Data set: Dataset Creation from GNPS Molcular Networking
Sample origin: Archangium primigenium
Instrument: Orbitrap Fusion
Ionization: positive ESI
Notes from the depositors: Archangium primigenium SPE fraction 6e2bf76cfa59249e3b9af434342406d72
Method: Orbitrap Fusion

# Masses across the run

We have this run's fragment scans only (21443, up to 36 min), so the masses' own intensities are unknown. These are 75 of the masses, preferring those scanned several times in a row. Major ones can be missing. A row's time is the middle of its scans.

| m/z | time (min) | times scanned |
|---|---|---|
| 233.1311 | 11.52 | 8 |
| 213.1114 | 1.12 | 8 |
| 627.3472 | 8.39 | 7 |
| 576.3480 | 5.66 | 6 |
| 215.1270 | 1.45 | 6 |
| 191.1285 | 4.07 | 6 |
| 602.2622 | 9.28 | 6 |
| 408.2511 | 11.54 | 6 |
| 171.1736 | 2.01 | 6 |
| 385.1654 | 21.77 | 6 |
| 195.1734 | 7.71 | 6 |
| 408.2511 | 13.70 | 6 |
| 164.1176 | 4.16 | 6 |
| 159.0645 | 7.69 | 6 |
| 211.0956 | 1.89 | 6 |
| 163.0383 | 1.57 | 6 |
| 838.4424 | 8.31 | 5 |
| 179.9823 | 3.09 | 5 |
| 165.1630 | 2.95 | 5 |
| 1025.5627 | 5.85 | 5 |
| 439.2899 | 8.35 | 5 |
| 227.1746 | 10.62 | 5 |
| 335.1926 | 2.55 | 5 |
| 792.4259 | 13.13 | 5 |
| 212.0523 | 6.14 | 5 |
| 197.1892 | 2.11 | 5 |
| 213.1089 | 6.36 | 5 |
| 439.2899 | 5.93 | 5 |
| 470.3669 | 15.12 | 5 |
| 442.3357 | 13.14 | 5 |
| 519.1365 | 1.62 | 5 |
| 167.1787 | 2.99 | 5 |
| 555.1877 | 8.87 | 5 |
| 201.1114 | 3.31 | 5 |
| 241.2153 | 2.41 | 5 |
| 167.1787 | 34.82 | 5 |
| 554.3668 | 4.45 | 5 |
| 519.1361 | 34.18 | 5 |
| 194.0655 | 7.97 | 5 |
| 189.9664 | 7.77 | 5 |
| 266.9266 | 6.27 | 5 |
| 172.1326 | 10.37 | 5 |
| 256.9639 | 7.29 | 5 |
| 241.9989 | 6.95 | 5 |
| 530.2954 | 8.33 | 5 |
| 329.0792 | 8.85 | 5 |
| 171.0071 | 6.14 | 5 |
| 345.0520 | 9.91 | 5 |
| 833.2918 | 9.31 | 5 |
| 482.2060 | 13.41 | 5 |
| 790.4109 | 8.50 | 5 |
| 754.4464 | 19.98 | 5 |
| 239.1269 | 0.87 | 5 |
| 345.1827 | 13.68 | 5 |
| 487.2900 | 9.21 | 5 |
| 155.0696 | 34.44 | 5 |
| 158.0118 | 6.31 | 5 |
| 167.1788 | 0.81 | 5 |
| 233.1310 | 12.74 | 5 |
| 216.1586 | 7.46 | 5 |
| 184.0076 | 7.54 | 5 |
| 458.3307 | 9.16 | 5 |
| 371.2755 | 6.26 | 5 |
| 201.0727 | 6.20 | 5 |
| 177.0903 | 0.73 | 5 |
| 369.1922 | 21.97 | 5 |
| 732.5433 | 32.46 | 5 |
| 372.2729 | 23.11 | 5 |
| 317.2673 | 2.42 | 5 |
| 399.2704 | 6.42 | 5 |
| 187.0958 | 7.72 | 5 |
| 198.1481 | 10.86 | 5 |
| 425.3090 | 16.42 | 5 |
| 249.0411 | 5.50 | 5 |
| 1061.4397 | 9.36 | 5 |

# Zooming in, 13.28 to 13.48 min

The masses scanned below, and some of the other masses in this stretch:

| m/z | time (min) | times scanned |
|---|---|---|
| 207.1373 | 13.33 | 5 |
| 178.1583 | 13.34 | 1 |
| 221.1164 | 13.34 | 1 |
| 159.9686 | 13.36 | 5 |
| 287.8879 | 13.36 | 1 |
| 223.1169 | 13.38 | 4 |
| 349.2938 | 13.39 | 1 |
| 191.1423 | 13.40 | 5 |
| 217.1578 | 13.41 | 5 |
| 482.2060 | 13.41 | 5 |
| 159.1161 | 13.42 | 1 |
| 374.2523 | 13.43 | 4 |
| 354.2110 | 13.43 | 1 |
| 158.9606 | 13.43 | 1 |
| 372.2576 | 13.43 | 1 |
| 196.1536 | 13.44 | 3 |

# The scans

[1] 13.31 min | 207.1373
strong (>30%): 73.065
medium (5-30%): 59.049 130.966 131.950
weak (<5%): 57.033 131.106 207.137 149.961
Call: Tentative composition C13H19O2+. Confidence 0.84.
Fragment ions:
57.033 C3H5O+
59.049 C3H7O+
73.065 C4H9O+
207.137 C13H19O2+ (precursor)

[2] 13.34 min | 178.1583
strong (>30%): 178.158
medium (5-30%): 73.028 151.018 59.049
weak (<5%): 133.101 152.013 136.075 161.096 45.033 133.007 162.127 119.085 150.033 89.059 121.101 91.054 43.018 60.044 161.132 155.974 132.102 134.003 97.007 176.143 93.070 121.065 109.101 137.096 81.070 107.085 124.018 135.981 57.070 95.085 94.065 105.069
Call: Likely formula C12H19N ([M+H]+, ion C12H20N+).

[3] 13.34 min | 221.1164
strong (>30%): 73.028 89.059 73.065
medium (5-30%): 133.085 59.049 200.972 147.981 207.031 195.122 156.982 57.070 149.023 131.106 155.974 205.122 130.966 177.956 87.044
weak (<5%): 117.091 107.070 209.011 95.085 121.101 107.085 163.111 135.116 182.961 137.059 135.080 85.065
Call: Likely formula C13H16O3 ([M+H]+, ion C13H17O3+). Confidence 0.86.
Fragment ions:
57.070 C4H9+
59.049 C3H7O+
73.028 C3H5O2+
73.065 C4H9O+
87.044 C4H7O2+
117.091 C6H13O2+
149.023 C8H5O3+ loss of C5H12

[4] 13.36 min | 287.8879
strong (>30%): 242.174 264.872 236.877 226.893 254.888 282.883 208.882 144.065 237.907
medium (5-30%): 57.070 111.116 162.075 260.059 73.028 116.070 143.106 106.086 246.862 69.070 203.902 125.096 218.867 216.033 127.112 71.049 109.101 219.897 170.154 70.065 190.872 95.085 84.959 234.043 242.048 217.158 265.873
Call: Low-mass fragments fit 73.028 C3H5O2+, 71.049 C4H7O+, 70.065 C4H8N+, 69.070 C5H9+, 57.070 C4H9+. No confident formula. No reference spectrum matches.

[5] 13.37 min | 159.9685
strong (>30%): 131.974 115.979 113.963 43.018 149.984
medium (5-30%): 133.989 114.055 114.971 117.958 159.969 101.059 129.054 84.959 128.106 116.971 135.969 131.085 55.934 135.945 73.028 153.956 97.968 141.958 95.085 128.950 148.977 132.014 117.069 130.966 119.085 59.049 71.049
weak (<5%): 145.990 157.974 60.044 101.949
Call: Likely iron adduct ion: FeC3H6NO3+. Confidence 0.97.

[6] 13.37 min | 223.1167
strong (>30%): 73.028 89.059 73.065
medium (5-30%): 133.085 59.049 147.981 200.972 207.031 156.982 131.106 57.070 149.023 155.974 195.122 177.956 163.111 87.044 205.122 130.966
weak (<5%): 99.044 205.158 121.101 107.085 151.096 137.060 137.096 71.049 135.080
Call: Tentatively 2-[2-[2-(2-hydroxyethoxy)ethoxy]ethoxy]ethyl formate, O=COCCOCCOCCOCCO (C9H18O6, [M+H]+). Confidence 0.50.
Chance of each structure for C9H18O6 [M+H]+:
0.50 2-[2-[2-(2-hydroxyethoxy)ethoxy]ethoxy]ethyl formate, O=COCCOCCOCCOCCO
0.50 something else
Fragment ions:
57.070 C4H9+
59.049 C3H7O+
73.028 C3H5O2+
73.065 C4H9O+
87.044 C4H7O2+
89.059 C4H9O2+
99.044 C5H7O2+
131.106 C7H15O2+ loss of C2H4O4
133.085 C6H13O3+ loss of C3H6O3
195.122 C8H19O5+ loss of CO

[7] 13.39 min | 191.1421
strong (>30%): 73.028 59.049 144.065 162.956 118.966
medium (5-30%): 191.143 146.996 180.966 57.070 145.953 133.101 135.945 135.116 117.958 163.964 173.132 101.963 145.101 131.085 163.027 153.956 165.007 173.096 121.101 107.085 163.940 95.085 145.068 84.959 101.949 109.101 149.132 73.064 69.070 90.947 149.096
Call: Tentative composition C13H19O+. Much of the strong signal is not assigned to this ion.

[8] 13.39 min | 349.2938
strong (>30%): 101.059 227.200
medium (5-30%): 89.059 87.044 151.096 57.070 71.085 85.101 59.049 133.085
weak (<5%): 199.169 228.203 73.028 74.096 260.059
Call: Tentatively 2-[2-[2-(2-undecoxyethoxy)ethoxy]ethoxy]ethanol, CCCCCCCCCCCOCCOCCOCCOCCO or a related isomer (C19H40O5, [M+H]+). Confidence 0.51. Class: Organooxygen compounds.
Chance of each structure for C19H40O5 [M+H]+:
0.40 2-[2-[2-(2-undecoxyethoxy)ethoxy]ethoxy]ethanol, CCCCCCCCCCCOCCOCCOCCOCCO
0.04 2-[2-[2-[2-(3-methyldecoxy)ethoxy]ethoxy]ethoxy]ethanol, CCCCCCCC(C)CCOCCOCCOCCOCCO
0.04 2-[2-[2-[2-(2-methyldecoxy)ethoxy]ethoxy]ethoxy]ethanol, CCCCCCCCC(C)COCCOCCOCCOCCO
0.52 something else
Fragment ions:
57.070 C4H9+
59.049 C3H7O+
71.085 C5H11+
73.028 C3H5O2+
85.101 C6H13+
87.044 C4H7O2+
101.059 C5H9O2+
151.096 C6H15O4+

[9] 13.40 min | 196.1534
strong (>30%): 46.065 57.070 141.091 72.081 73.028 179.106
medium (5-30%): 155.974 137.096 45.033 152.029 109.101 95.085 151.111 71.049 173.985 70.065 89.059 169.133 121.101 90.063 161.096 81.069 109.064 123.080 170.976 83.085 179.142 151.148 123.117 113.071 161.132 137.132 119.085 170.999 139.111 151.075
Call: Tentative composition C8H22NO4+. This spectrum alone may not be enough to confirm it. Confidence 0.70.
Fragment ions:
45.033 C2H5O+
57.070 C4H9+
71.049 C4H7O+
73.028 C3H5O2+
81.069 C6H9+
83.085 C6H11+
89.059 C4H9O2+
95.085 C7H11+

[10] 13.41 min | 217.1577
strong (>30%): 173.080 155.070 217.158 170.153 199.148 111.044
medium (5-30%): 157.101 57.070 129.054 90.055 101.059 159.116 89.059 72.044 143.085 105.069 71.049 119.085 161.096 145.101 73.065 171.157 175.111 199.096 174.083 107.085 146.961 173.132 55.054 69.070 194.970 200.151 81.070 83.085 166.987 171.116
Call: Tentative composition C15H21O+. Much of the strong signal is not assigned to this ion.

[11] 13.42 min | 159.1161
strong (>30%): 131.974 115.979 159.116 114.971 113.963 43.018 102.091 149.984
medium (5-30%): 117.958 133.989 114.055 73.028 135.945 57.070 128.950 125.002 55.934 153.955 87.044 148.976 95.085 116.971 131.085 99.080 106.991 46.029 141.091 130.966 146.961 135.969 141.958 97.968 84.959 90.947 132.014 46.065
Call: Composition C12H15+; not identified further. This ion alone may not settle the call. Much of the strong signal is not assigned to this ion.

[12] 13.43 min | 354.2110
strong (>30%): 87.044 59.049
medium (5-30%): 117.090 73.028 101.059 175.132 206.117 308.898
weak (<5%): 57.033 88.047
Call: Tentative composition C15H32NO8+. Confidence 0.65.
Fragment ions:
59.049 C3H7O+
73.028 C3H5O2+
87.044 C4H7O2+
101.059 C5H9O2+
117.090 C6H13O2+
175.132 C9H19O3+
206.117 C12H16NO2+

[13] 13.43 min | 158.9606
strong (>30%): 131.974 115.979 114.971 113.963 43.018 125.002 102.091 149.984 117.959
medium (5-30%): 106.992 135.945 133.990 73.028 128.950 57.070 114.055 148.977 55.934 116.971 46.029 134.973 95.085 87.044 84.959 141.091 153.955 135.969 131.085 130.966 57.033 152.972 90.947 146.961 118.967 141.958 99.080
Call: Likely iron adduct ion: FeC3H5NO3+. Confidence 0.96.

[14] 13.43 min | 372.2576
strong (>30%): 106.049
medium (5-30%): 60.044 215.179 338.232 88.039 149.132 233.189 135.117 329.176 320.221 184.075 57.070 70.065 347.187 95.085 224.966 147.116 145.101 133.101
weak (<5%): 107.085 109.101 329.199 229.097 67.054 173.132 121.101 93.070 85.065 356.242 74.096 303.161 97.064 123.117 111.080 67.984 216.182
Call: Tentative composition C16H38NO8+. This ion alone may not settle the call. Confidence 0.60.
Fragment ions:
57.070 C4H9+
60.044 C2H6NO+
67.054 C5H7+
70.065 C4H8N+
85.065 C5H9O+
88.039 C3H6NO2+
93.070 C7H9+
95.085 C7H11+
106.049 C3H8NO3+
107.085 C8H11+
109.101 C8H13+
121.101 C9H13+
133.101 C10H13+
135.117 C10H15+
145.101 C11H13+
147.116 C11H15+
149.132 C11H17+
173.132 C13H17+

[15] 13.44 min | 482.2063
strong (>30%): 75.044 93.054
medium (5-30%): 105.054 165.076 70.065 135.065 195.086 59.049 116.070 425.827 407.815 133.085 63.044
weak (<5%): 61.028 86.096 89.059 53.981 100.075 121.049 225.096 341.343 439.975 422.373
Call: Low-mass fragments fit 165.076 C6H13O5+, 135.065 C5H11O4+, 133.085 C6H13O3+, 116.070 C5H10NO2+, 105.054 C4H9O3+, 93.054 C3H9O3+, 75.044 C3H7O2+, 70.065 C4H8N+, 63.044 C2H7O2+, 59.049 C3H7O+. Candidate ion formulas, none certain: C16H36NO15+, score 0.41. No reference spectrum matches.

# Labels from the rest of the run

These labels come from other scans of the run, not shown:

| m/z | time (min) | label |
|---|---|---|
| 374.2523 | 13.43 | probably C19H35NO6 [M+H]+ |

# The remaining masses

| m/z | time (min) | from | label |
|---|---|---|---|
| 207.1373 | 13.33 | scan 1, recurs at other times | tentatively C13H19O2+ (perhaps background, or a peak's tail) |
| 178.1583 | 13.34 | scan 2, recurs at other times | probably C12H19N [M+H]+ (perhaps background, or a peak's tail) |
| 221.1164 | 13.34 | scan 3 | probably C13H16O3 [M+H]+ |
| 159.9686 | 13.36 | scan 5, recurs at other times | probably an iron adduct ion (perhaps background, or a peak's tail) |
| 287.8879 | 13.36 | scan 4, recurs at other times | unlabelled (perhaps background, or a peak's tail) |
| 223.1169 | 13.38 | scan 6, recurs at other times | tentatively 2-[2-[2-(2-hydroxyethoxy)ethoxy]ethoxy]ethyl formate, C9H18O6 [M+H]+, usually a lab contaminant (perhaps background, or a peak's tail) |
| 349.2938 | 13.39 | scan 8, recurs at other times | tentatively 2-[2-[2-(2-undecoxyethoxy)ethoxy]ethoxy]ethanol or an isomer, C19H40O5 [M+H]+, usually a lab contaminant (perhaps background, or a peak's tail) |
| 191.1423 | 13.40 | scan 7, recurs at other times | tentatively C13H19O+ (the spectrum may be mixed) (perhaps background, or a peak's tail) |
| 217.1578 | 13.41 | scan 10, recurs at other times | tentatively C15H21O+ (the spectrum may be mixed) (perhaps background, or a peak's tail) |
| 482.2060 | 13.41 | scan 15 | unlabelled |
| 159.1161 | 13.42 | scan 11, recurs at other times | probably C12H15+ (the spectrum may be mixed) (perhaps background, or a peak's tail) |
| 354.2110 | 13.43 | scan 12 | tentatively C15H32NO8+ |
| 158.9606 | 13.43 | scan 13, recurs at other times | probably an iron adduct ion (perhaps background, or a peak's tail) |
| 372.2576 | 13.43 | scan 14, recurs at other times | tentatively C16H38NO8+ (perhaps background, or a peak's tail) |
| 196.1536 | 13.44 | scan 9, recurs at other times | tentatively C8H22NO4+ (perhaps background, or a peak's tail) |